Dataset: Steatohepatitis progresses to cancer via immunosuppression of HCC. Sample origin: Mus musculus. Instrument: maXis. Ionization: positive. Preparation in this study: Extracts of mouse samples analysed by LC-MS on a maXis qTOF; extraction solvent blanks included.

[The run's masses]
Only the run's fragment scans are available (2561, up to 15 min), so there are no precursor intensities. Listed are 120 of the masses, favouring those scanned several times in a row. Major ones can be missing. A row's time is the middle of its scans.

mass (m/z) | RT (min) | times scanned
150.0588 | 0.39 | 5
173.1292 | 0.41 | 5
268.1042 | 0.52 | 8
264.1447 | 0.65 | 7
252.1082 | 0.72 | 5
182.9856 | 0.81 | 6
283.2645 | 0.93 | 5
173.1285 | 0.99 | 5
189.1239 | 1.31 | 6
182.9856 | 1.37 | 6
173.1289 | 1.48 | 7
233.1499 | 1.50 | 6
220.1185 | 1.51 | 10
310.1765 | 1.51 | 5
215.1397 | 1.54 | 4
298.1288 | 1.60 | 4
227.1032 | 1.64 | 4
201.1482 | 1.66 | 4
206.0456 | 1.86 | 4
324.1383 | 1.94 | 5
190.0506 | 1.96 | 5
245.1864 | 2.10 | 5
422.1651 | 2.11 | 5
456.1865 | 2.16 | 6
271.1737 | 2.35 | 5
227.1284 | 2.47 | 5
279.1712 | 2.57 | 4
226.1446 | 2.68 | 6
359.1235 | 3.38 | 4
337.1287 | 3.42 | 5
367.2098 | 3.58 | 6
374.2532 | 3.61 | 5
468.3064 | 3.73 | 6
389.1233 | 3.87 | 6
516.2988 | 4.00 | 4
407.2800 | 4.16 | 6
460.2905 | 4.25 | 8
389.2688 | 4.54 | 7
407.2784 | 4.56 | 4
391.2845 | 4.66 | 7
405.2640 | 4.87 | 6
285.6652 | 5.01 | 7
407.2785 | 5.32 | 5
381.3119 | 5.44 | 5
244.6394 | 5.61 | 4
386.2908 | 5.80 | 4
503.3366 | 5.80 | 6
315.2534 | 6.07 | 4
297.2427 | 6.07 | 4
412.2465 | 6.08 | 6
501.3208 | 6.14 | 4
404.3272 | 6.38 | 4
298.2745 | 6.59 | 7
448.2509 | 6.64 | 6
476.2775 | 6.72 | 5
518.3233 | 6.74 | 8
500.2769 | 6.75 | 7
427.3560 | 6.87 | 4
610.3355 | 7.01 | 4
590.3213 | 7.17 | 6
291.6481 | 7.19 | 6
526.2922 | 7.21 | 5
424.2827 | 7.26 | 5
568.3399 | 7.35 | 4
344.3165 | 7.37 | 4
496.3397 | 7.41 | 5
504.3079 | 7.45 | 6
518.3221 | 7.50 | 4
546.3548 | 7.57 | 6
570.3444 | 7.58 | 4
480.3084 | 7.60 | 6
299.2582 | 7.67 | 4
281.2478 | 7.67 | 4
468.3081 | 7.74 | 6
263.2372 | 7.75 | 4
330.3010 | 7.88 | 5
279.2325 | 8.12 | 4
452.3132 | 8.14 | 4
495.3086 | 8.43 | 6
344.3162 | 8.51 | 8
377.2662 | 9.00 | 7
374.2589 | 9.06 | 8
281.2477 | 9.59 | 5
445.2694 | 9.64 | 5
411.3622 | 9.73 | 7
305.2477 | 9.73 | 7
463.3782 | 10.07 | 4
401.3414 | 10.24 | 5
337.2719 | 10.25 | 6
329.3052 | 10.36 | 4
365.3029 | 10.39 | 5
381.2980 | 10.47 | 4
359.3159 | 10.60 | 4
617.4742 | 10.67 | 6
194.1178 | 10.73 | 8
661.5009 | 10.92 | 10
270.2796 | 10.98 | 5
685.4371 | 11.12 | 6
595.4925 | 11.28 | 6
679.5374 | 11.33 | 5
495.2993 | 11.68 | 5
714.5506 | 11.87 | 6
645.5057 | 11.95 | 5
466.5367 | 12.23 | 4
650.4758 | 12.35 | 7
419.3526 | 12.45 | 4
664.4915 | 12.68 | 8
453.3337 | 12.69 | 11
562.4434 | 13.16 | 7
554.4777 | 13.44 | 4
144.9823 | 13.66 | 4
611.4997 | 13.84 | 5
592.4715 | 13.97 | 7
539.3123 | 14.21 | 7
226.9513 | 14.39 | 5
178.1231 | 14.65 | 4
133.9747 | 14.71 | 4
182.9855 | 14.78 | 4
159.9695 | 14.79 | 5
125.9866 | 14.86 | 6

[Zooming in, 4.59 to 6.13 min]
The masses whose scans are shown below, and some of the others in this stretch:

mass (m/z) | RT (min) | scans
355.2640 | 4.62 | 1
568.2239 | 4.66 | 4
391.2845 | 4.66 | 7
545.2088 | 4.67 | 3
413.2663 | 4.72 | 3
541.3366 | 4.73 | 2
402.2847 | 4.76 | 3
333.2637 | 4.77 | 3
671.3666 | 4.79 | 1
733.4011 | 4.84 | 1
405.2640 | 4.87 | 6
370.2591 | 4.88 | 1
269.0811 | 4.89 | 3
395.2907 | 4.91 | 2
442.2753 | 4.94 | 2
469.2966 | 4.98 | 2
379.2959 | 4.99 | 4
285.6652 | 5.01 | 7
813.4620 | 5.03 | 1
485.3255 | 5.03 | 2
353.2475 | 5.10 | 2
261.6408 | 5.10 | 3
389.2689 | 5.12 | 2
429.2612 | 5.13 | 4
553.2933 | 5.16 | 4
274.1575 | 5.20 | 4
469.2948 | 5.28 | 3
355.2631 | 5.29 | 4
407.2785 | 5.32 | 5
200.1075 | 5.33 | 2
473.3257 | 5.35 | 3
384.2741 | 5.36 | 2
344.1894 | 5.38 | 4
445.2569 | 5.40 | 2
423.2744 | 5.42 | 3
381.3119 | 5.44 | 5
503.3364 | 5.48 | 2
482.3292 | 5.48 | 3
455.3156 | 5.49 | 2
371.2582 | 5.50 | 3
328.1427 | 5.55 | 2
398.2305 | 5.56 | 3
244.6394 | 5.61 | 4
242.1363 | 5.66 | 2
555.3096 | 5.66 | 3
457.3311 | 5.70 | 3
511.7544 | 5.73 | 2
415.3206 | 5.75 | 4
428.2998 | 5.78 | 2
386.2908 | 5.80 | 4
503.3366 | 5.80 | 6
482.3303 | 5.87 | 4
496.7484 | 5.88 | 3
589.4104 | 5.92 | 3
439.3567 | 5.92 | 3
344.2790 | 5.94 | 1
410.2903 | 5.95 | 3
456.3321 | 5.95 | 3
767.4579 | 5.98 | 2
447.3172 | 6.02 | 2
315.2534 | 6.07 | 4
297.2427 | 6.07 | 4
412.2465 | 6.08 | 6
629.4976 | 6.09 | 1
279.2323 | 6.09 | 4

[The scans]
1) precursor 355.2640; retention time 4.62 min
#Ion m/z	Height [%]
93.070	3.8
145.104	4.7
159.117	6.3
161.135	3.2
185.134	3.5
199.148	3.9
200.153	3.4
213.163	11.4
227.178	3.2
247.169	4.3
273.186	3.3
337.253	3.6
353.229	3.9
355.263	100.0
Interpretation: Composition C24H35O2+; not identified further. Possibly formed in the source.

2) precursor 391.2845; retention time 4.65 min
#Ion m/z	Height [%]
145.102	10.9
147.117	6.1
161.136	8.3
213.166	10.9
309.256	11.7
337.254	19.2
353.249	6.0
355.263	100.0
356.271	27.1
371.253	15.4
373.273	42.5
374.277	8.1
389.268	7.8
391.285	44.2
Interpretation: Composition C24H39O4+; not identified further. Estimated probability 1.00. Likely class: Steroids and steroid derivatives.
Peak formulas, by exact mass:
m/z 145.102 C11H13+
m/z 147.117 C11H15+
m/z 337.254 C24H33O+
m/z 355.263 C24H35O2+
m/z 356.271 C24H36O2+•
m/z 373.273 C24H37O3+
m/z 391.285 precursor

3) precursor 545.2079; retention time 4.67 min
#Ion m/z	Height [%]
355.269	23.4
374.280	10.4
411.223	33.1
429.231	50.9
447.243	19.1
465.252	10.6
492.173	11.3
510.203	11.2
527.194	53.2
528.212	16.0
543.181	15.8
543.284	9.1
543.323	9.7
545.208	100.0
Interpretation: Precursor loses SO3 to 465.252. No formula scored well. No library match.

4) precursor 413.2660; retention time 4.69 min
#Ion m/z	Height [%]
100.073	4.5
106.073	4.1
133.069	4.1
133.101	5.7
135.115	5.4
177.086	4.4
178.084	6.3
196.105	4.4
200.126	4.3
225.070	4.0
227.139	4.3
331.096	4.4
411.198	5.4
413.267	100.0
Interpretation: Tentative composition C24H38NaO4+.

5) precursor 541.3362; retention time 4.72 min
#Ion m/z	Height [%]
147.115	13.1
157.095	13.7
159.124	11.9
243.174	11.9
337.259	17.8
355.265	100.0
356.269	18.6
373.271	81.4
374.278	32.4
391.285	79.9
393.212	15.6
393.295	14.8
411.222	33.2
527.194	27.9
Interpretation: Tentative composition C29H49O9+. This scan alone may not settle the call. Some main peaks are unassigned, so the spectrum may be mixed.

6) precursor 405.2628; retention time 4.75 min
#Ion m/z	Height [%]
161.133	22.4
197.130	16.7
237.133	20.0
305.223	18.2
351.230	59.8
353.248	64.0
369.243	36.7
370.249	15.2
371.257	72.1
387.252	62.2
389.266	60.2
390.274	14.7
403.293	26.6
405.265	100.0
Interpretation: Composition C24H37O5+; not identified further.

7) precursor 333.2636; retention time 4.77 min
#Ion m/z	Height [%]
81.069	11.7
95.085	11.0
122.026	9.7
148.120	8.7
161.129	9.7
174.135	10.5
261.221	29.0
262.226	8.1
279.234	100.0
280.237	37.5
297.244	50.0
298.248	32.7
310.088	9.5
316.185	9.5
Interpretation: Composition C18H37O5+; not identified further. This scan alone may not settle the call. Estimated probability 0.96.
Candidates for C18H36O5 [M+H]+, with the chance of each:
Isophloionolic acid, O=C(O)CCCCCCCC(O)C(O)CCCCCCCCO: 11%
9,10,12-trihydroxyoctadecanoic acid, CCCCCCC(O)CC(O)C(O)CCCCCCCC(=O)O: 4%
9,10,13-trihydroxystearic acid, CCCCCC(O)CCC(O)C(O)CCCCCCCC(=O)O: 3%
other: 82%
Peak formulas, by exact mass:
m/z 95.085 C7H11+
m/z 261.221 C18H29O+
m/z 279.234 C18H31O2+
m/z 297.244 C18H33O3+

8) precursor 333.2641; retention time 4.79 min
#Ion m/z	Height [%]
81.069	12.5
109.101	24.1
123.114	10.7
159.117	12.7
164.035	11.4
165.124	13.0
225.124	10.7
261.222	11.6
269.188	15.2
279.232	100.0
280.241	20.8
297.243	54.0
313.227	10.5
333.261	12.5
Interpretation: Composition C18H37O5+; not identified further. Estimated probability 0.98. Likely class: Fatty Acyls.
Candidates for C18H36O5 [M+H]+, with the chance of each:
Isophloionolic acid, O=C(O)CCCCCCCC(O)C(O)CCCCCCCCO: 14%
9,10,12-trihydroxyoctadecanoic acid, CCCCCCC(O)CC(O)C(O)CCCCCCCC(=O)O: 13%
9,10,13-trihydroxystearic acid, CCCCCC(O)CCC(O)C(O)CCCCCCCC(=O)O: 5%
9,10,14-trihydroxyoctadecanoic acid, CCCCC(O)CCCC(O)C(O)CCCCCCCC(=O)O: 3%
other: 65%
Peak formulas, by exact mass:
m/z 109.101 C8H13+
m/z 159.117 C12H15+
m/z 261.222 C18H29O+
m/z 279.232 C18H31O2+
m/z 297.243 C18H33O3+
m/z 333.261 precursor

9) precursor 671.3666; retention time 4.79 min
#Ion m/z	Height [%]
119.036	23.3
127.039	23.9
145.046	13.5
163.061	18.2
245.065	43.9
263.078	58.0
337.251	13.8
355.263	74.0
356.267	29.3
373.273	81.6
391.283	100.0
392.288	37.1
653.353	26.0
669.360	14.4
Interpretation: No formula scored well. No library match.

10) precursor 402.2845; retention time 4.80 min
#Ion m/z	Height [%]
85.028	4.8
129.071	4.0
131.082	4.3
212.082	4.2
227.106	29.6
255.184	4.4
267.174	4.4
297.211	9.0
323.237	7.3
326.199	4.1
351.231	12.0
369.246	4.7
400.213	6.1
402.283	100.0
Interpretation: Low-mass fragments fit 129.071 C10H9+, 85.028 C4H5O2+. No formula scored well. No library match.

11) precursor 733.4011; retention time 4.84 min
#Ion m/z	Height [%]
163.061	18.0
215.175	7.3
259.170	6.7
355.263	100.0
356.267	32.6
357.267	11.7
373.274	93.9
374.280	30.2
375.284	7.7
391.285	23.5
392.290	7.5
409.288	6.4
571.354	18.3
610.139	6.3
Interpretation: Composition C36H61O15+; not identified further. This scan alone may not settle the call. Estimated probability 0.90.
Candidates for C36H60O15 [M+H]+, with the chance of each:
CC(CCC(=O)O)C1CCC2C3C(OC4OC(CO)C(O)C(O)C4O)CC4CC(O)CCC4(C)C3CC(OC3OC(CO)C(O)C(O)C3O)C12C: 11%
CC(CCC(=O)OC1C(O)C(CO)OC1(CO)OC1OC(CO)C(O)C(O)C1O)C1CCC2C3C(O)CC4CC(O)CCC4(C)C3CC(O)C12C: 3%
CC(CCC(=O)OCC1(OC2OC(CO)C(O)C(O)C2O)OC(CO)C(O)C1O)C1CCC2C3C(O)CC4CC(O)CCC4(C)C3CC(O)C12C: 3%
other: 83%
Peak formulas, by exact mass:
m/z 163.061 C6H11O5+
m/z 259.170 C17H23O2+
m/z 355.263 C24H35O2+
m/z 373.274 C24H37O3+
m/z 391.285 C24H39O4+

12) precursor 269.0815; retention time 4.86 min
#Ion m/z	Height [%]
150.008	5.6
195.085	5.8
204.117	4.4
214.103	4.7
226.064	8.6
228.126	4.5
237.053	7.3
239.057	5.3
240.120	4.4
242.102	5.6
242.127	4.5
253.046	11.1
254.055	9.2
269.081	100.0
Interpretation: Tentative composition C16H13O4+.

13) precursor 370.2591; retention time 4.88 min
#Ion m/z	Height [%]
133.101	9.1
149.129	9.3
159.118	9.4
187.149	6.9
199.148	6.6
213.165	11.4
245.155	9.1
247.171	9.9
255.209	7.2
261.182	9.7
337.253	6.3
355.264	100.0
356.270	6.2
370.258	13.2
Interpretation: Low-mass fragments fit 159.118 C12H15+, 133.101 C10H13+. No formula scored well. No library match.

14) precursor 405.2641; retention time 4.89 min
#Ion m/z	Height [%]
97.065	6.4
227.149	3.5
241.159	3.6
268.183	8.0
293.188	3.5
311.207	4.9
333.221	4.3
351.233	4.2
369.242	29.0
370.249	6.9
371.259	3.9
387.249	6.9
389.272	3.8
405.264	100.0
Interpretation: C24H37O5+; most likely C24H36O5 as [M+H]+. No structure assigned. Estimated probability 0.95. Likely class: Steroids and steroid derivatives.
Candidates for C24H36O5 [M+H]+, with the chance of each:
7alpha,12alpha-dihydroxy-3-oxochol-4-en-24-oate, CC(CCC(=O)O)C1CCC2C3C(O)CC4=CC(=O)CCC4(C)C3CC(O)C12C: 33%
3alpha,12alpha-Dihydroxy-6-oxo-5beta-chol-7-en-24-oic Acid, CC(CCC(=O)O)C1CCC2C3=CC(=O)C4CC(O)CCC4(C)C3CC(O)C21C: 13%
2beta,3beta-Dihydroxy-6-oxo-5alpha-chol-7-en-24-oic acid, CC(CCC(=O)O)C1CCC2C3=CC(=O)C4CC(O)C(O)CC4(C)C3CCC21C: 9%
CC(CCC(=O)O)C1CCC2C3C(O)CC4=CC(=O)CCC4(C)C3(O)CCC12C: 4%
other: 41%
Peak formulas, by exact mass:
m/z 97.065 C6H9O+
m/z 241.159 C17H21O+
m/z 268.183 C19H24O+•
m/z 333.221 C24H29O+
m/z 351.233 C24H31O2+
m/z 369.242 C24H33O3+
m/z 405.264 precursor

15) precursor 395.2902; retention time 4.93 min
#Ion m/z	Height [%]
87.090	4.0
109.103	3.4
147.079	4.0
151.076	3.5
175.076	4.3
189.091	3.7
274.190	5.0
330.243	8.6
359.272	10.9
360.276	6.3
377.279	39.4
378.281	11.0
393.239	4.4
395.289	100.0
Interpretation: Tentative composition C22H39N2O4+. This scan alone may not settle the call.

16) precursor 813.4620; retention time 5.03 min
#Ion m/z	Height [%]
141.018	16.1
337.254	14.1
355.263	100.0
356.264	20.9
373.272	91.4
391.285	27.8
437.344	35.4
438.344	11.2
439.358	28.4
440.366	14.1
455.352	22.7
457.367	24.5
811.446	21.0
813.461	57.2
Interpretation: C42H69O15+; most likely C42H68O15 as [M+H]+. No structure assigned. Estimated probability 0.88.
Peak formulas, by exact mass:
m/z 141.018 C6H5O4+
m/z 337.254 C24H33O+
m/z 355.263 C24H35O2+
m/z 391.285 C24H39O4+
m/z 437.344 C30H45O2+
m/z 439.358 C30H47O2+
m/z 440.366 C30H48O2+•
m/z 455.352 C30H47O3+
m/z 457.367 C30H49O3+
m/z 813.461 precursor

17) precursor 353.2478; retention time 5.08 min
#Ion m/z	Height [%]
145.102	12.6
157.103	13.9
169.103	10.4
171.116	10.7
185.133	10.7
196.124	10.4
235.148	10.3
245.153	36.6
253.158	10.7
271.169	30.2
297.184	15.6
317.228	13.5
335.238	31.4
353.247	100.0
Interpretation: Composition C24H33O2+; not identified further. Estimated probability 1.00. Likely class: Steroids and steroid derivatives. Possibly formed in the source.
Peak formulas, by exact mass:
m/z 145.102 C11H13+
m/z 185.133 C14H17+
m/z 245.153 C16H21O2+
m/z 253.158 C18H21O+
m/z 271.169 C18H23O2+
m/z 317.228 C24H29+
m/z 335.238 C24H31O+
m/z 353.247 precursor

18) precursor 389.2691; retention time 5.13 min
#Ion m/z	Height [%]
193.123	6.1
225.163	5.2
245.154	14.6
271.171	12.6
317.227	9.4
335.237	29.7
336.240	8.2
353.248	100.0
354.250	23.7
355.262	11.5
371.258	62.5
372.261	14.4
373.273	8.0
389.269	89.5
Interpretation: Composition C24H37O4+; not identified further. Estimated probability 1.00. Likely class: Steroids and steroid derivatives.
Peak formulas, by exact mass:
m/z 193.123 C12H17O2+
m/z 245.154 C16H21O2+
m/z 271.171 C18H23O2+
m/z 317.227 C24H29+
m/z 335.237 C24H31O+
m/z 353.248 C24H33O2+
m/z 371.258 C24H35O3+
m/z 389.269 precursor

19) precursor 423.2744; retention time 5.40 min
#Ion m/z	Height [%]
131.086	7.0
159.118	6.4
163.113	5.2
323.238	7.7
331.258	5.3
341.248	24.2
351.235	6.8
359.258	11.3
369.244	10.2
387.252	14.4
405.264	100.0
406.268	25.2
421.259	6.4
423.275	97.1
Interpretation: Composition C24H39O6+; not identified further. Estimated probability 0.98.
Peak formulas, by exact mass:
m/z 131.086 C10H11+
m/z 159.118 C12H15+
m/z 163.113 C11H15O+
m/z 323.238 C23H31O+
m/z 341.248 C23H33O2+
m/z 359.258 C23H35O3+
m/z 369.244 C24H33O3+
m/z 387.252 C24H35O4+
m/z 405.264 C24H37O5+
m/z 423.275 precursor

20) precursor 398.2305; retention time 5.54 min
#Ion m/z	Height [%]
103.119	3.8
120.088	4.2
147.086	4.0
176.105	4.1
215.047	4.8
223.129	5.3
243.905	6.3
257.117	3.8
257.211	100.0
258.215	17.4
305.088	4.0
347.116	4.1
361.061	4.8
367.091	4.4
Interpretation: lysophosphatidylethanolamine; LPE 12:0; C17H36NO7P; [M+H]+.
Peak formulas, by exact mass:
m/z 215.047 C9H12O4P+
m/z 257.211 C15H29O3+

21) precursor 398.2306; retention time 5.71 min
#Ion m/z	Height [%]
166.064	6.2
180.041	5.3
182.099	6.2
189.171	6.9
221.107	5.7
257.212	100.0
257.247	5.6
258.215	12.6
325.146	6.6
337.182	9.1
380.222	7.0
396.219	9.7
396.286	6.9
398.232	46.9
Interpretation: LPE 12:0, C17H36NO7P, [M+H]+; lysophosphatidylethanolamine by its class-specific fragments.
Peak formulas, by exact mass:
m/z 257.212 C15H29O3+
m/z 380.222 C17H35NO6P+
m/z 398.232 precursor

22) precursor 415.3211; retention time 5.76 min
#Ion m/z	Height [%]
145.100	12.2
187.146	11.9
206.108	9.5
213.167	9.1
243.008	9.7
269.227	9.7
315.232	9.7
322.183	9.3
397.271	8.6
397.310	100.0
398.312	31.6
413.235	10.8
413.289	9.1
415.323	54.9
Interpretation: Composition C27H43O3+; not identified further. Estimated probability 1.00. Likely class: Steroids and steroid derivatives.
Peak formulas, by exact mass:
m/z 269.227 C20H29+
m/z 315.232 C21H31O2+
m/z 397.310 C27H41O2+
m/z 415.323 precursor

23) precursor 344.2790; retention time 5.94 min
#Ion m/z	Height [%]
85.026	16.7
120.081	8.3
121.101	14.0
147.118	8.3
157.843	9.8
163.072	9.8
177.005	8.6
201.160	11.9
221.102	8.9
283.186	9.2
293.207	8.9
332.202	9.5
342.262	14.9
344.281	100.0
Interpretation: Tentative composition C19H38NO4+. This scan alone may not settle the call.

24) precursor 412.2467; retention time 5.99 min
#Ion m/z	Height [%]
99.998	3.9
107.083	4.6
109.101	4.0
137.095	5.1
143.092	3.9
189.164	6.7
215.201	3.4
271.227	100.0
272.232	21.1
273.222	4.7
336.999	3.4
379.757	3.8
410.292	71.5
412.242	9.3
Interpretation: [M+H]+ of LPE 13:0, C18H38NO7P (rule-based lipid annotation).
Peak formulas, by exact mass:
m/z 189.164 C14H21+
m/z 271.227 C16H31O3+
m/z 412.242 precursor

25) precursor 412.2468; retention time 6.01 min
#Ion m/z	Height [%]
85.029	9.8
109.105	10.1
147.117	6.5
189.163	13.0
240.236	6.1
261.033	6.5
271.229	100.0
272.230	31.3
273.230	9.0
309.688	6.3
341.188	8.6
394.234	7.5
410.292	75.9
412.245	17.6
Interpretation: Lipid: LPE 13:0 (C18H38NO7P, [M+H]+).
Peak formulas, by exact mass:
m/z 85.029 C4H5O2+
m/z 147.117 C11H15+
m/z 341.188 C18H30O4P+
m/z 412.245 precursor

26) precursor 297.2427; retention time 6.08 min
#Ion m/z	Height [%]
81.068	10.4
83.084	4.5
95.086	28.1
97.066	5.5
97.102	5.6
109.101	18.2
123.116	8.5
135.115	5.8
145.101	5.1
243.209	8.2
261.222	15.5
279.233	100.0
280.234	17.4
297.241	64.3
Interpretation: Precursor loses H2O to 279.233, 2 H2O to 261.222. Candidate ion formulas, none certain: C18H33O3+ 0.95. If right, neutral C18H32O3, [M+H]+. If C18H33O3+: fragment formulas: 279.233 C18H31O2+, 261.222 C18H29O+, 145.101 C11H13+, 123.116 C9H15+, 109.101 C8H13+, 97.102 C7H13+, 97.066 C6H9O+, 95.086 C7H11+. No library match.

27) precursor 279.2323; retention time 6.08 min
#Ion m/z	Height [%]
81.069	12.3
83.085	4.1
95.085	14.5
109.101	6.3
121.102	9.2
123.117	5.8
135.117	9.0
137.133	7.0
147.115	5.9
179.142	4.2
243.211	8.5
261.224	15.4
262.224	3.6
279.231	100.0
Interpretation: Composition C18H31O2+; not identified further. Estimated probability 1.00.
Peak formulas, by exact mass:
m/z 81.069 C6H9+
m/z 83.085 C6H11+
m/z 95.085 C7H11+
m/z 109.101 C8H13+
m/z 121.102 C9H13+
m/z 123.117 C9H15+
m/z 135.117 C10H15+
m/z 137.133 C10H17+
m/z 243.211 C18H27+
m/z 279.231 precursor

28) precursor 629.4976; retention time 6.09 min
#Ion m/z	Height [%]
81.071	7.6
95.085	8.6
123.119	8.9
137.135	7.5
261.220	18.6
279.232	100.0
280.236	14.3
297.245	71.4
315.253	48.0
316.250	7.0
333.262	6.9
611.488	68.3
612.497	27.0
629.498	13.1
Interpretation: Composition C36H69O8+; not identified further. Estimated probability 0.93.
Peak formulas, by exact mass:
m/z 81.071 C6H9+
m/z 279.232 C18H31O2+
m/z 297.245 C18H33O3+
m/z 315.253 C18H35O4+
m/z 611.488 C36H67O7+
m/z 629.498 precursor

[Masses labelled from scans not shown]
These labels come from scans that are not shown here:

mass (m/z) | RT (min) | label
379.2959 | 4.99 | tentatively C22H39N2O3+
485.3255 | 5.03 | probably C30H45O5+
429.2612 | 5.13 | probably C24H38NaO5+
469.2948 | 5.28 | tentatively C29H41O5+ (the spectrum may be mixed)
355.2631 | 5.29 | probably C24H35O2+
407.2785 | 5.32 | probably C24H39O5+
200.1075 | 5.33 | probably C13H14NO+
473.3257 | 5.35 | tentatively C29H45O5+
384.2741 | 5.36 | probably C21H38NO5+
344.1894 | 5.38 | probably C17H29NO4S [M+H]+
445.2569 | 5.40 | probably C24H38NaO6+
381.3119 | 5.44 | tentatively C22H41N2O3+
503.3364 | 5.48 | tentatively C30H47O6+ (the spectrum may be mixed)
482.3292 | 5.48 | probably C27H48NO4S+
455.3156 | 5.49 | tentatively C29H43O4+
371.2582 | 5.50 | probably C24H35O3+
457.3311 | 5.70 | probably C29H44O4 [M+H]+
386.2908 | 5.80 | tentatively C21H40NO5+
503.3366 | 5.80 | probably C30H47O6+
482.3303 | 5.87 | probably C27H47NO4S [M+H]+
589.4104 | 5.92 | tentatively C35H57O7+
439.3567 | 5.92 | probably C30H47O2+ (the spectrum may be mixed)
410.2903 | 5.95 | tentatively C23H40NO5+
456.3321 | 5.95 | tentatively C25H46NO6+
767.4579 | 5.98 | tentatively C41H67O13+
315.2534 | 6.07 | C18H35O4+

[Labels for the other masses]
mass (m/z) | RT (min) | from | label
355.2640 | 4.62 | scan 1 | probably C24H35O2+
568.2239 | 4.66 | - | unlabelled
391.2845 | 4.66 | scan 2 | C24H39O4+
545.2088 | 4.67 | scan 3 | unlabelled
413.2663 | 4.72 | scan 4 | tentatively C24H38NaO4+
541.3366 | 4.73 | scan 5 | tentatively C29H49O9+ (the spectrum may be mixed)
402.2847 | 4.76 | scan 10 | unlabelled
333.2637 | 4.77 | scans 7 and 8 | probably C18H37O5+
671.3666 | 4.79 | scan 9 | unlabelled
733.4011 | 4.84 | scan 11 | probably C36H61O15+
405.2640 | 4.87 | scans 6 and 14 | probably C24H36O5 [M+H]+
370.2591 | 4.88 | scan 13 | unlabelled
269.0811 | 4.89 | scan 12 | tentatively C16H13O4+
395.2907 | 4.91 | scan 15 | tentatively C22H39N2O4+
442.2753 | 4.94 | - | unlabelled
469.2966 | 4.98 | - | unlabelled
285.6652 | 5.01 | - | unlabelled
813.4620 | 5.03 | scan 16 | probably C42H68O15 [M+H]+
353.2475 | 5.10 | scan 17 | C24H33O2+
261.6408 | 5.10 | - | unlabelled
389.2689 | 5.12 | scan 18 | C24H37O4+
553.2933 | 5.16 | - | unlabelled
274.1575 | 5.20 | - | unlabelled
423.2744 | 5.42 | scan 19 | C24H39O6+
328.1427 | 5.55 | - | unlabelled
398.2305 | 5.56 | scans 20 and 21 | LPE 12:0, C17H36NO7P [M+H]+
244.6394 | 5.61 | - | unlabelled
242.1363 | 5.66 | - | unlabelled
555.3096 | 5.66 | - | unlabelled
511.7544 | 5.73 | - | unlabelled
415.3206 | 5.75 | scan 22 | C27H43O3+
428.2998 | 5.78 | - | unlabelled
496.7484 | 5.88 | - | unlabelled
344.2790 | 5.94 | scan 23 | tentatively C19H38NO4+
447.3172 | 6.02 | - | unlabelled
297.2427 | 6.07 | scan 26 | unlabelled
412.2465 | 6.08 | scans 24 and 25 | LPE 13:0, C18H38NO7P [M+H]+
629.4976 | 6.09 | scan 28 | C36H69O8+
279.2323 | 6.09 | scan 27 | C18H31O2+